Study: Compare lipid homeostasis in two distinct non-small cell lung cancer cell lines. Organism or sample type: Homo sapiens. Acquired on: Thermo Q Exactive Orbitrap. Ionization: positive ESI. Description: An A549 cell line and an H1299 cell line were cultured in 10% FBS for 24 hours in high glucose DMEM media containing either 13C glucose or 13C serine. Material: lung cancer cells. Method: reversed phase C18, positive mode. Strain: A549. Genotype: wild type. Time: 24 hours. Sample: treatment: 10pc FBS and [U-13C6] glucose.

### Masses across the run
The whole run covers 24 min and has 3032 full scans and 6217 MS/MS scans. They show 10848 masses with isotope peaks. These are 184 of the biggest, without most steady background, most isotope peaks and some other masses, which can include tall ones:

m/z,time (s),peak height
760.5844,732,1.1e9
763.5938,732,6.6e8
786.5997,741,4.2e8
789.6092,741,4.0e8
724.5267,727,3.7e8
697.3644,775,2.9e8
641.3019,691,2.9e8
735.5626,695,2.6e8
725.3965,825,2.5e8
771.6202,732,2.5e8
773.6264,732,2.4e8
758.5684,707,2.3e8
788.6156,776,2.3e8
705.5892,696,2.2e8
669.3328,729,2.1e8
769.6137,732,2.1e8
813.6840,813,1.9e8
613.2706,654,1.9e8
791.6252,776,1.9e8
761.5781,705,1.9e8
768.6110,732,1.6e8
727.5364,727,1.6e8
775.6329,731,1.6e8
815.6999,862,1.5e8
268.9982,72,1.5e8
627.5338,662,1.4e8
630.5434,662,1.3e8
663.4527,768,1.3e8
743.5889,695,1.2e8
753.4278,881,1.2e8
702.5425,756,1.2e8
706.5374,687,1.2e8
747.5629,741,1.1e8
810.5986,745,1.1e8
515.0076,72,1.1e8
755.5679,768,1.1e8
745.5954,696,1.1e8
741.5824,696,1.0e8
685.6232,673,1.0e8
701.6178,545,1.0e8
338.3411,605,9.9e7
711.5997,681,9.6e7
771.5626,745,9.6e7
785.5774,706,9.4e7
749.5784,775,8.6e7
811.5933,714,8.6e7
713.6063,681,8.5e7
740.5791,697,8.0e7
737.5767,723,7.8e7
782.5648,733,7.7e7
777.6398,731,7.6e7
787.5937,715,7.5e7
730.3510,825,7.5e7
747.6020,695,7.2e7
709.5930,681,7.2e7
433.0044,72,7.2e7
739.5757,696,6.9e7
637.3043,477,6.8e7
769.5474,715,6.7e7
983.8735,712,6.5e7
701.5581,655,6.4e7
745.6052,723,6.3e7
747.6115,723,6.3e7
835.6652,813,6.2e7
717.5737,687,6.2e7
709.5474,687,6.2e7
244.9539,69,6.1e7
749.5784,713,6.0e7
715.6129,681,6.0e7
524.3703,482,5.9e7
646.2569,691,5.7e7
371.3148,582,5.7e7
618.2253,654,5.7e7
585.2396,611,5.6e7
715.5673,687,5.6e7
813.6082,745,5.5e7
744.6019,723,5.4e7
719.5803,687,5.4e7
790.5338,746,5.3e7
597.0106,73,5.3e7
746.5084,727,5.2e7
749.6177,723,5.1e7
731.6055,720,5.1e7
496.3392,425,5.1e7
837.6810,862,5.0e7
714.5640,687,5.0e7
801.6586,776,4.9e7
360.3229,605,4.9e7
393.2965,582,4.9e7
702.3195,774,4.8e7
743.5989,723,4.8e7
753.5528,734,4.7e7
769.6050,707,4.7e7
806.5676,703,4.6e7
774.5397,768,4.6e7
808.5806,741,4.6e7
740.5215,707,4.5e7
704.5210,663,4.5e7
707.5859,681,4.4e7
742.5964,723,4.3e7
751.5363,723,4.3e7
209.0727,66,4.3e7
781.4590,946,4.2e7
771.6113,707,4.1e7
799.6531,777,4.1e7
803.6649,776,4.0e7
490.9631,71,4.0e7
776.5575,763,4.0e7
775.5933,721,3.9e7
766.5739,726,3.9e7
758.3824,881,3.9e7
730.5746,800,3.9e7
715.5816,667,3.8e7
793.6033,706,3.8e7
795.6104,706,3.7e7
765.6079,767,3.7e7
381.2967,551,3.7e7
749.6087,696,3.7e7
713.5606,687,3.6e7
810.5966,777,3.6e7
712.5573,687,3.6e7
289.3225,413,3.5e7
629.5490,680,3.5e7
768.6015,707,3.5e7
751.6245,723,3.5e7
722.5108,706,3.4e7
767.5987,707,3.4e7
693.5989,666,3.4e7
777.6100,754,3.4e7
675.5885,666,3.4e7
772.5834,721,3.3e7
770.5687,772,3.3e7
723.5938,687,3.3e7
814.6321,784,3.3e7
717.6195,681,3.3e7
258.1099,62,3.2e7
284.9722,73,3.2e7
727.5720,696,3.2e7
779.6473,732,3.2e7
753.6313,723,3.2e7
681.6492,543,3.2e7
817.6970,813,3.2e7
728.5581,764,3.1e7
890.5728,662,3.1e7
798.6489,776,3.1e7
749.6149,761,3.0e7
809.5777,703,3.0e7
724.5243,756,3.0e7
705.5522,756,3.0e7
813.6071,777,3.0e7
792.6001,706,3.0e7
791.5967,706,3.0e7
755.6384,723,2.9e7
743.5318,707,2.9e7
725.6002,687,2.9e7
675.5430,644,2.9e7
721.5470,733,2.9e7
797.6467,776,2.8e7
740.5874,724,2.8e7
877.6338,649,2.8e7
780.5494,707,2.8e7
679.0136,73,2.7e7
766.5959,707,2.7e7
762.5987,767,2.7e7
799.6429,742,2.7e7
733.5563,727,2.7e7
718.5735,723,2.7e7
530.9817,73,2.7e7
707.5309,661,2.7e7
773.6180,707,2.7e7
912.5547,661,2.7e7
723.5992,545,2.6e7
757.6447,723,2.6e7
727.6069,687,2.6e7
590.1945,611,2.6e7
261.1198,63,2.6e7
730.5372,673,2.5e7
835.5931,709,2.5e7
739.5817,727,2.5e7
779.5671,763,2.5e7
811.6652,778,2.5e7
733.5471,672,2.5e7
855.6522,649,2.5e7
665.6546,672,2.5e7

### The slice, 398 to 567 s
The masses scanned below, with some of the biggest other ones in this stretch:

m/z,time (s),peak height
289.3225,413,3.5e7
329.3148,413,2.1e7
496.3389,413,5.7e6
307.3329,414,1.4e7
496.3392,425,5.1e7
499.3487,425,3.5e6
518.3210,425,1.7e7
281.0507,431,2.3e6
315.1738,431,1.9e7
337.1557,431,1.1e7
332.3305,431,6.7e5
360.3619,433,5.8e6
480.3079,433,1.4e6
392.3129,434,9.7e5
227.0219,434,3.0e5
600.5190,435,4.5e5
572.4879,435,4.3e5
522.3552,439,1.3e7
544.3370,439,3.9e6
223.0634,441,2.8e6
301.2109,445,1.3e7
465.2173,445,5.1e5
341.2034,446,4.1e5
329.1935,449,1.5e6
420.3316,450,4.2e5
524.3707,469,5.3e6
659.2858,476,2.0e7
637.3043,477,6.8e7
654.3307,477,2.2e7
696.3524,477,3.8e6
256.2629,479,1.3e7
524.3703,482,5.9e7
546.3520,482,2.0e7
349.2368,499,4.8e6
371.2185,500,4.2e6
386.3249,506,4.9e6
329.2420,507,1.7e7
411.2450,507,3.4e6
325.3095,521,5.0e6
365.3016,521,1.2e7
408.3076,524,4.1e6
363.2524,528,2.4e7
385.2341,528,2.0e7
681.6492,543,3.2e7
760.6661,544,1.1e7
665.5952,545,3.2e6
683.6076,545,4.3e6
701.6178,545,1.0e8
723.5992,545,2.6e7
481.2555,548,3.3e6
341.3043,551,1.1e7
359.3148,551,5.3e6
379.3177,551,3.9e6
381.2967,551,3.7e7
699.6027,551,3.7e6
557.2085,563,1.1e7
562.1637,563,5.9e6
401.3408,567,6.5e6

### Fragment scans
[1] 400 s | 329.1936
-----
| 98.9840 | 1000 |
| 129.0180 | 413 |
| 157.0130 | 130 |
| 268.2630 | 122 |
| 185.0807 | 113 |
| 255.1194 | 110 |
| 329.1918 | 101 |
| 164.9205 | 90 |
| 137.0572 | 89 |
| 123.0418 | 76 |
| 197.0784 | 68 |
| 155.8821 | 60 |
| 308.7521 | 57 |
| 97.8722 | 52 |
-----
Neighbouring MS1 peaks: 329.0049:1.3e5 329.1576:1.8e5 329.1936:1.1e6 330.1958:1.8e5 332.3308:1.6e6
Formula candidates: C15H30NaO6+, score 0.20. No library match.

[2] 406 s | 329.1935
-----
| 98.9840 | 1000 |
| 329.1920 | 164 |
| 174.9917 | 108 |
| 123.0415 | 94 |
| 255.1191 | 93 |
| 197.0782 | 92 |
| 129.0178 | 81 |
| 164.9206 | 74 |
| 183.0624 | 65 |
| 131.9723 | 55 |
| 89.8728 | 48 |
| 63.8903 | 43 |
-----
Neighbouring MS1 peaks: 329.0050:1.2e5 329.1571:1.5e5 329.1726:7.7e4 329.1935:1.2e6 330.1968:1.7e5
Formula candidates: C15H30NaO6+, score 0.36. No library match.

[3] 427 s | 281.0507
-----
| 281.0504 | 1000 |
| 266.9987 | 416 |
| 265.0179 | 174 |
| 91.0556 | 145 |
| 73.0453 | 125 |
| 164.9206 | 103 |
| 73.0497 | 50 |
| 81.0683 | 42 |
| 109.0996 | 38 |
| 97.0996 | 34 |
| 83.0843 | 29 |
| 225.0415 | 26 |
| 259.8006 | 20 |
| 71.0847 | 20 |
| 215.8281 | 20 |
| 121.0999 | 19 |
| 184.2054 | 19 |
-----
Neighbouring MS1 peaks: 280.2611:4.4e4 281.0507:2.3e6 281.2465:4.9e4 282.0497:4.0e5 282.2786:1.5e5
Reads as siloxane background ion.

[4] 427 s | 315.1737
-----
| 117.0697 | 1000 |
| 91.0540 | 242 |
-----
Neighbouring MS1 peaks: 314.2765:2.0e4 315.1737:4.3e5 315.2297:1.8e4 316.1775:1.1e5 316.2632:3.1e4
Best ion formula, uncertain: C23H23O+.
Fragment ions:
  117.0697 = C9H9+
  91.0540 = C7H7+

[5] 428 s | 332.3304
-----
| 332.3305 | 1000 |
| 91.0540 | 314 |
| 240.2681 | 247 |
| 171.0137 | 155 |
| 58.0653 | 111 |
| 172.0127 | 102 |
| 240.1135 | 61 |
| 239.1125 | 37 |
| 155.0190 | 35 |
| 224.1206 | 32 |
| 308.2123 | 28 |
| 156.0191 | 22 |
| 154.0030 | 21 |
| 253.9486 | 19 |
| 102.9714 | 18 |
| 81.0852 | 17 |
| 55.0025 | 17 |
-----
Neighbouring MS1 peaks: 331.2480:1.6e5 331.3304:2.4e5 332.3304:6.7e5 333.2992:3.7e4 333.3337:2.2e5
Tentatively Benzyl-dimethyl-tetradecylammonium, CCCCCCCCCCCCCC[N+](C)(C)Cc1ccccc1 or a related isomer (C23H42N, [M]+). Class: Benzene and substituted derivatives.
Fragment ions:
  332.3305 = C23H42N+ precursor
  240.2681 = C16H34N+ (loss of C7H8)
  91.0540 = C7H7+
  58.0653 = C3H8N+

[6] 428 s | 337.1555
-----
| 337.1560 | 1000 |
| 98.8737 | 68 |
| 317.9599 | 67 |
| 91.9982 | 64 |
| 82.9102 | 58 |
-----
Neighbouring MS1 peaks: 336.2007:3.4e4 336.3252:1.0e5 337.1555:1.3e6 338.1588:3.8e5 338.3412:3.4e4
Best ion formula, uncertain: C23H22NaO+. This ion alone may not settle the call.

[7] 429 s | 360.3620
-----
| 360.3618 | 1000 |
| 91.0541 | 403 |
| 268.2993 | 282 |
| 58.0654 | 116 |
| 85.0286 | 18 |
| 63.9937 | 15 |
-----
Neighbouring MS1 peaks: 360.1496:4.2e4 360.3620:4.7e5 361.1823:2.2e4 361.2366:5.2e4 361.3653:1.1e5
[M]+ of C25H46N: Cetalkonium, CCCCCCCCCCCCCCCC[N+](C)(C)Cc1ccccc1, or an isomer much like it. Class: Benzene and substituted derivatives.
Fragment ions:
  360.3618 = C25H46N+ precursor
  268.2993 = C18H38N+ (loss of C7H8)
  91.0541 = C7H7+
  58.0654 = C3H8N+

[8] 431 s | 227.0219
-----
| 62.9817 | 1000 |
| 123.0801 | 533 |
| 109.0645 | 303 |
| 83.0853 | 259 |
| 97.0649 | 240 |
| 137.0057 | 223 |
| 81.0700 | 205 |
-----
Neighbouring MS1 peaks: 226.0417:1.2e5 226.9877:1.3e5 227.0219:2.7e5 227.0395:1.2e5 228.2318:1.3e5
No confident formula. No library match. The spectrum may be mixed.

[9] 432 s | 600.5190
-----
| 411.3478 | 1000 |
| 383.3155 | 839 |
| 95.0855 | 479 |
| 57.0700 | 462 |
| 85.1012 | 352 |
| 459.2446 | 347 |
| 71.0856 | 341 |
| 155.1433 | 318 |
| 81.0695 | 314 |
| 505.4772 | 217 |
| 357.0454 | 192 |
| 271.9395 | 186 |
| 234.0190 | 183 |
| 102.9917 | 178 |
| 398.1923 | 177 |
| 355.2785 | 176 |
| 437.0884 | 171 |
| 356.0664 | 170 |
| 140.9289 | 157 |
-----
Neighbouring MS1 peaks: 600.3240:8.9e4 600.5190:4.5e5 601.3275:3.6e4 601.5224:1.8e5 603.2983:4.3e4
[M+NH4]+ of TG 32:0, C35H66O6 (rule-based lipid annotation).
Fragment ions:
  411.3478 = C25H47O4+
  383.3155 = C23H43O4+
  155.1433 = C10H19O+
  95.0855 = C7H11+
  85.1012 = C6H13+
  81.0695 = C6H9+
  71.0856 = C5H11+
  57.0700 = C4H9+

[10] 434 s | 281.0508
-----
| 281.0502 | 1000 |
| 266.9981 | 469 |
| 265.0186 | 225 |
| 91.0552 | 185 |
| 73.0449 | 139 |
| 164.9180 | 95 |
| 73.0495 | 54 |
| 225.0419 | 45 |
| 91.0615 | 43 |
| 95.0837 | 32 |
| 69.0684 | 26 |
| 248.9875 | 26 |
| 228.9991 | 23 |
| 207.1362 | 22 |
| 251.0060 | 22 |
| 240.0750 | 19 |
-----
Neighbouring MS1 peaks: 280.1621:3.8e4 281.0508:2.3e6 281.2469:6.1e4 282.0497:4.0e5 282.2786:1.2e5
Reads as siloxane background ion.

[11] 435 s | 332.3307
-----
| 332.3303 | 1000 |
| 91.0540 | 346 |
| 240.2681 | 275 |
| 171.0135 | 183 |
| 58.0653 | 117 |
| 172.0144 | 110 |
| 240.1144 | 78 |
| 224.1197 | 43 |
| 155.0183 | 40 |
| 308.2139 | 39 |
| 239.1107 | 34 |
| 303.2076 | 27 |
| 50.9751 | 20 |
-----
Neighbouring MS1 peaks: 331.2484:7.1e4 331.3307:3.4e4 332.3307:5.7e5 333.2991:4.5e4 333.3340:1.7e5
Tentatively Benzyl-dimethyl-tetradecylammonium, CCCCCCCCCCCCCC[N+](C)(C)Cc1ccccc1 or a related isomer (C23H42N, [M]+). Class: Benzene and substituted derivatives.
Fragment ions:
  332.3303 = C23H42N+ precursor
  240.2681 = C16H34N+ (loss of C7H8)
  91.0540 = C7H7+
  58.0653 = C3H8N+

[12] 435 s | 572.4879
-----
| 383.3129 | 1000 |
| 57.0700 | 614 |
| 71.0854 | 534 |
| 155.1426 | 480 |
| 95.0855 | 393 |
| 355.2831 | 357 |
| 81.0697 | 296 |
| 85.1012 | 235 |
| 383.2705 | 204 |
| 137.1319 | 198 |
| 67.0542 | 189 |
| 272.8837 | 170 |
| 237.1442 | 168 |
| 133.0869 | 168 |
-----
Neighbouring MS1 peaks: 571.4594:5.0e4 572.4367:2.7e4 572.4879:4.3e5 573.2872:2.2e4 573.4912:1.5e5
Lipid: TG 30:0 (C33H62O6, [M+NH4]+).
Fragment ions:
  355.2831 = C21H39O4+
  155.1426 = C10H19O+
  137.1319 = C10H17+
  95.0855 = C7H11+
  85.1012 = C6H13+
  81.0697 = C6H9+
  71.0854 = C5H11+
  67.0542 = C5H7+
  57.0700 = C4H9+

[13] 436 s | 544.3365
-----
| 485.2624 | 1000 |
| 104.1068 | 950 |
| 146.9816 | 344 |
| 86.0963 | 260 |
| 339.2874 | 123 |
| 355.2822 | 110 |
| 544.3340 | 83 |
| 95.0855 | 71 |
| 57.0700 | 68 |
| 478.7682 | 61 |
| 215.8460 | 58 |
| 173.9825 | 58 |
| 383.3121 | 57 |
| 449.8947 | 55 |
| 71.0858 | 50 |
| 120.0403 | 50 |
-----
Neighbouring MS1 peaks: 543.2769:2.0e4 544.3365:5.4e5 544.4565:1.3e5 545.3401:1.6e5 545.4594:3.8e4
Lipid LPC 18:1 (C26H52NO7P, [M+Na]+), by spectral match. Belongs to lysophosphatidylcholine.
Fragment ions:
  544.3340 = C26H52NNaO7P+ precursor
  485.2624 = C23H43NaO7P+ (loss of C3H9N)
  146.9816 = C2H5NaO4P+
  104.1068 = C5H14NO+
  95.0855 = C7H11+
  86.0963 = C5H12N+

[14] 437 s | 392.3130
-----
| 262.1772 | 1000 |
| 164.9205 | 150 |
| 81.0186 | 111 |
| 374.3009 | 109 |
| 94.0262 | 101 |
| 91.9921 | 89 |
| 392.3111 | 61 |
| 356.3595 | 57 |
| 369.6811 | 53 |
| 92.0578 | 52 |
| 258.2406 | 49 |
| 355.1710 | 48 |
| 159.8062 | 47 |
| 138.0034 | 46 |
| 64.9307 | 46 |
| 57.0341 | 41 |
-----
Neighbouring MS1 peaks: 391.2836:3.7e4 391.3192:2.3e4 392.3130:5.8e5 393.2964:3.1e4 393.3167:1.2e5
Precursor loses H2O to 374.3009. Formula candidates: C19H42N3O5+, score 0.27. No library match.

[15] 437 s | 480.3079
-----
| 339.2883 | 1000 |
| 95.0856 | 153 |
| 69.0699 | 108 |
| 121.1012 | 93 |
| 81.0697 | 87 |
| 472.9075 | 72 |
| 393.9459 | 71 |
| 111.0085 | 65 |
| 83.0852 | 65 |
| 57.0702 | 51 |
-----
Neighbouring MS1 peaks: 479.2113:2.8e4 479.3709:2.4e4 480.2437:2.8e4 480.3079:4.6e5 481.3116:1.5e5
LPE 18:1, C23H46NO7P, [M+H]+; lysophosphatidylethanolamine by its class-specific fragments.
Fragment ions:
  339.2883 = C21H39O3+
  121.1012 = C9H13+
  95.0856 = C7H11+
  83.0852 = C6H11+
  81.0697 = C6H9+
  69.0699 = C5H9+
  57.0702 = C4H9+

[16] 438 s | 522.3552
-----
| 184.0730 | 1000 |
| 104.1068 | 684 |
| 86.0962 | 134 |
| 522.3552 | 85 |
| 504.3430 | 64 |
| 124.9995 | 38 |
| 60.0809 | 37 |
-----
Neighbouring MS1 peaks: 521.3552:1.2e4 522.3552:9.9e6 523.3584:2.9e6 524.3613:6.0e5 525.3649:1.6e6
Comes out with scan 13, and the two masses fit one molecule, C26H52NO7P, as [M+Na]+ there and [M+H]+ here. lysophosphatidylcholine; LPC 18:1; C26H52NO7P; [M+H]+.
Fragment ions:
  522.3552 = C26H53NO7P+ precursor
  504.3430 = C26H51NO6P+ (loss of H2O)
  184.0730 = C5H15NO4P+
  104.1068 = C5H14NO+
  86.0962 = C5H12N+

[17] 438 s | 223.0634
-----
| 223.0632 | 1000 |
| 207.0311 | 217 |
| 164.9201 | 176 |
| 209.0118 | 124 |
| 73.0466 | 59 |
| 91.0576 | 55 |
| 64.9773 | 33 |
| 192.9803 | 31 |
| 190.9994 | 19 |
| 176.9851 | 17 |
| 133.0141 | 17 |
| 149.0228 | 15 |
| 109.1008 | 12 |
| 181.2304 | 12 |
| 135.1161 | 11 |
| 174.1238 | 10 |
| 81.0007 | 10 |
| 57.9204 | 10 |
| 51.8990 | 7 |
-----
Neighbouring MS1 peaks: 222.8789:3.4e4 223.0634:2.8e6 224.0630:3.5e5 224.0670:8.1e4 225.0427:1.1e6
Reads as siloxane background ion.

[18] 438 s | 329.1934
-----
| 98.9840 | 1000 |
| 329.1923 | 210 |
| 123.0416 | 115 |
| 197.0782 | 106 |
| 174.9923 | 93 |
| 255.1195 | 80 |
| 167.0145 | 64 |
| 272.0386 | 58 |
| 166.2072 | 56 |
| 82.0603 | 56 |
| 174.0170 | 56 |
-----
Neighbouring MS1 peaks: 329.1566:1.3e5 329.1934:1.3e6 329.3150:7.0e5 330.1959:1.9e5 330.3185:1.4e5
Formula candidates: C15H30NaO6+, score 0.25. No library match.

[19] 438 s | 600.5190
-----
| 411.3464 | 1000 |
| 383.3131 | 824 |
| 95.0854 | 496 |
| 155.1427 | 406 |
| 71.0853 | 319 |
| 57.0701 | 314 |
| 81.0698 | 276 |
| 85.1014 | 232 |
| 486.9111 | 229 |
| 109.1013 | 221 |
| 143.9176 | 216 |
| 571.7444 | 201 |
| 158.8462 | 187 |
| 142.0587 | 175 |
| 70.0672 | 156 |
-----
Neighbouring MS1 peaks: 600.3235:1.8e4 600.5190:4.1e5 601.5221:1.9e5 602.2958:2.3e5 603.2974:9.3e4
Ion formula C35H70NO6+; adduct and structure open. Class: Glycerolipids.
Fragment ions:
  411.3464 = C25H47O4+
  383.3131 = C23H43O4+
  155.1427 = C10H19O+
  109.1013 = C8H13+
  95.0854 = C7H11+
  85.1014 = C6H13+
  81.0698 = C6H9+
  71.0853 = C5H11+
  57.0701 = C4H9+

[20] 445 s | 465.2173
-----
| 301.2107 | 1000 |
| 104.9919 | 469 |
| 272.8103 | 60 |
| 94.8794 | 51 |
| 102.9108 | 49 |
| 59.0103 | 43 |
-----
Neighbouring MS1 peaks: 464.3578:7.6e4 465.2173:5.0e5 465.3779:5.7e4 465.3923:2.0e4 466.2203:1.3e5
Formula candidates: C28H31F2N2S+, score 0.51; C25H32F3N2OS+, score 0.48. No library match.

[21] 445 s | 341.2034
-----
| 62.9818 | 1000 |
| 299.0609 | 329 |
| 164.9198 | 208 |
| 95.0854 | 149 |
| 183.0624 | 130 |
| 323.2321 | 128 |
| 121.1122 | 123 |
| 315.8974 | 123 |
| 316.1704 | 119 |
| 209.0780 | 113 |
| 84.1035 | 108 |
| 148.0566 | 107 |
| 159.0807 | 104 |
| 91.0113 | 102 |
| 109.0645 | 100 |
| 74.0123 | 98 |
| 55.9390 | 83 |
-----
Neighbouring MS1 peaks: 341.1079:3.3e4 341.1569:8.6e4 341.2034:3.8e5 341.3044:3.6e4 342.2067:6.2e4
By mass alone: 109.0645 C7H9O+, 95.0854 C7H11+. No confident formula. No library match.

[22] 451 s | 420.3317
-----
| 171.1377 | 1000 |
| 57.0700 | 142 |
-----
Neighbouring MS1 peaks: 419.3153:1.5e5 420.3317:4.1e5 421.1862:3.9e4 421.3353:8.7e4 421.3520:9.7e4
[M+NH4]+ of C22H42O6; best candidate, uncertain: Triethylene glycol bis(2-ethylhexanoate), CCCCC(CC)C(=O)OCCOCCOCCOC(=O)C(CC)CCCC.
Candidates for C22H42O6 [M+NH4]+, with the chance of each:
  Triethylene glycol bis(2-ethylhexanoate), CCCCC(CC)C(=O)OCCOCCOCCOC(=O)C(CC)CCCC, p=0.59
  none of these, p=0.41
Fragment ions:
  171.1377 = C10H19O2+
  57.0700 = C4H9+

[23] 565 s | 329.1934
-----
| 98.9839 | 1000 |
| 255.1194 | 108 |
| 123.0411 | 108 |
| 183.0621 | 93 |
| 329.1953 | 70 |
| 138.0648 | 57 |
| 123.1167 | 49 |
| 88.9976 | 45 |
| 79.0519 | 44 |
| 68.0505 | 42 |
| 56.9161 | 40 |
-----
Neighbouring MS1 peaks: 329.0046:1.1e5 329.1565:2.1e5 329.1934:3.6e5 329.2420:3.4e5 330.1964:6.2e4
Formula candidates: C15H30NaO6+, score 0.31. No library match. The spectrum may be mixed.

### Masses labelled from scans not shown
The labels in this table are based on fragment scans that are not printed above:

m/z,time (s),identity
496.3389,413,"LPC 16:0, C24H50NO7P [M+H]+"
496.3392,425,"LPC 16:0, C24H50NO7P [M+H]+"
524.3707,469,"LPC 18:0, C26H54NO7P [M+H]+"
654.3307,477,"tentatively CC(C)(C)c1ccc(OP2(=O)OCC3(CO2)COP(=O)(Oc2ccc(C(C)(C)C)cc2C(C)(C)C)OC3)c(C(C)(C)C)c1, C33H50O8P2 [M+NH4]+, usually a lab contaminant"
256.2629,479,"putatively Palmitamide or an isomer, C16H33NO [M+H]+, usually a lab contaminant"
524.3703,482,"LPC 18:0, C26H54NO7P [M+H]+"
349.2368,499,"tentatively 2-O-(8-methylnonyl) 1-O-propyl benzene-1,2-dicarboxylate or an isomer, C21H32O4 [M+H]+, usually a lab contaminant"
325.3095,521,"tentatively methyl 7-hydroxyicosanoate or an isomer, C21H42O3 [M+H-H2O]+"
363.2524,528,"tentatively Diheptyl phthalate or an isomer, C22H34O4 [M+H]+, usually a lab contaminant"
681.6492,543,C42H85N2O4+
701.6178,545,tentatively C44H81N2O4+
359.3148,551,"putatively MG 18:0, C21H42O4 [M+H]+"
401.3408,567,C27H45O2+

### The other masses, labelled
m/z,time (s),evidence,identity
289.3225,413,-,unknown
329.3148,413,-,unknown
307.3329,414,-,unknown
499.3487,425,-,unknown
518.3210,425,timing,probably [M+Na]+ of the molecule that gives 496.3392 (LPC 16:0)
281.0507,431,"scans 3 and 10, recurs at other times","probably a siloxane background ion (perhaps background, or a peak's tail)"
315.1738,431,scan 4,tentatively C23H23O+
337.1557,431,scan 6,tentatively C23H22NaO+
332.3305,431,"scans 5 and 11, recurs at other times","tentatively Benzyl-dimethyl-tetradecylammonium or an isomer, C23H42N [M]+, usually a lab contaminant (perhaps background, or a peak's tail)"
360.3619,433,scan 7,"Cetalkonium or an isomer, C25H46N [M]+, usually a lab contaminant"
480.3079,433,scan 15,"LPE 18:1, C23H46NO7P [M+H]+"
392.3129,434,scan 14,unknown
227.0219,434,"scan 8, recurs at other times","unknown (perhaps background, or a peak's tail)"
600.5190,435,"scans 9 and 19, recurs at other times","TG 32:0, C35H66O6 [M+NH4]+ (perhaps background, or a peak's tail)"
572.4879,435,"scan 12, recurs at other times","TG 30:0, C33H62O6 [M+NH4]+ (perhaps background, or a peak's tail)"
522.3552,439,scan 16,"LPC 18:1, C26H52NO7P [M+H]+"
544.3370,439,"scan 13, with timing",probably [M+Na]+ of the molecule that gives 522.3552 (LPC 18:1)
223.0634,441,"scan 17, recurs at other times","probably a siloxane background ion (perhaps background, or a peak's tail)"
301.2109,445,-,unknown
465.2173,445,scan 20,unknown
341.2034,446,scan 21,unknown
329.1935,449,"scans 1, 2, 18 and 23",unknown
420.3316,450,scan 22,"tentatively Triethylene glycol bis(2-ethylhexanoate), C22H42O6 [M+NH4]+, usually a lab contaminant"
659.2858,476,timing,"probably [M+Na]+ of the molecule that gives 654.3307 (C33H50O8P2), usually a lab contaminant"
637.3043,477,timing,"probably [M+H]+ of the molecule that gives 654.3307 (C33H50O8P2), usually a lab contaminant"
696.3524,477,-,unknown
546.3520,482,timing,probably [M+Na]+ of the molecule that gives 524.3703 (LPC 18:0)
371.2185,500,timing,"probably [M+Na]+ of the molecule that gives 349.2368 (C21H32O4), usually a lab contaminant"
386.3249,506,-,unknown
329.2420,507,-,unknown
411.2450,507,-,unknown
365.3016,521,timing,probably [M+Na]+ of the molecule that gives 325.3095 (tentatively methyl 7-hydroxyicosanoate or an isomer)
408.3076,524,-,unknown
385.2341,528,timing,"probably [M+Na]+ of the molecule that gives 363.2524 (tentatively Diheptyl phthalate or an isomer), usually a lab contaminant"
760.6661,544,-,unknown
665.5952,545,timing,probably [M+H-2H2O]+ of the molecule that gives 701.6178 (tentatively C44H80N2O4)
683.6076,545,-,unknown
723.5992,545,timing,probably [M+Na]+ of the molecule that gives 701.6178 (tentatively C44H80N2O4)
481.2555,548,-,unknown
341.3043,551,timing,probably [M+H-H2O]+ of the molecule that gives 359.3148 (putatively MG 18:0)
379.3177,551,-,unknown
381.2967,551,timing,probably [M+Na]+ of the molecule that gives 359.3148 (putatively MG 18:0)
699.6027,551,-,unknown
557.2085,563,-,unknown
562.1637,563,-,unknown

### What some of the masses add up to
- At 425 s, 2 masses probably come from one molecule, LPC 16:0 (C24H50NO7P): 496.3392 [M+H]+ and 518.3210 [M+Na]+.
- At 439 s, 2 masses probably come from one molecule, LPC 18:1 (C26H52NO7P): 522.3552 [M+H]+ and 544.3370 [M+Na]+.
- At 477 s, 3 masses probably come from one molecule, tentatively CC(C)(C)c1ccc(OP2(=O)OCC3(CO2)COP(=O)(Oc2ccc(C(C)(C)C)cc2C(C)(C)C)OC3)c(C(C)(C)C)c1 (C33H50O8P2), usually a lab contaminant: 654.3307 [M+NH4]+, 637.3043 [M+H]+ and 659.2858 [M+Na]+.
- At 482 s, 2 masses probably come from one molecule, LPC 18:0 (C26H54NO7P): 524.3703 [M+H]+ and 546.3520 [M+Na]+.
- At 499 s, 2 masses probably come from one molecule, tentatively 2-O-(8-methylnonyl) 1-O-propyl benzene-1,2-dicarboxylate or an isomer (C21H32O4), usually a lab contaminant: 349.2368 [M+H]+ and 371.2185 [M+Na]+.
- At 521 s, 2 masses probably come from one molecule, tentatively methyl 7-hydroxyicosanoate or an isomer (C21H42O3): 325.3095 [M+H-H2O]+ and 365.3016 [M+Na]+.
- At 528 s, 2 masses probably come from one molecule, tentatively Diheptyl phthalate or an isomer (C22H34O4), usually a lab contaminant: 363.2524 [M+H]+ and 385.2341 [M+Na]+.
- At 545 s, 3 masses probably come from one molecule, C44H80N2O4: 701.6178 [M+H]+, 723.5992 [M+Na]+ and 665.5952 [M+H-2H2O]+.
- At 551 s, 3 masses probably come from one molecule, putatively MG 18:0 (C21H42O4): 359.3148 [M+H]+, 381.2967 [M+Na]+ and 341.3043 [M+H-H2O]+.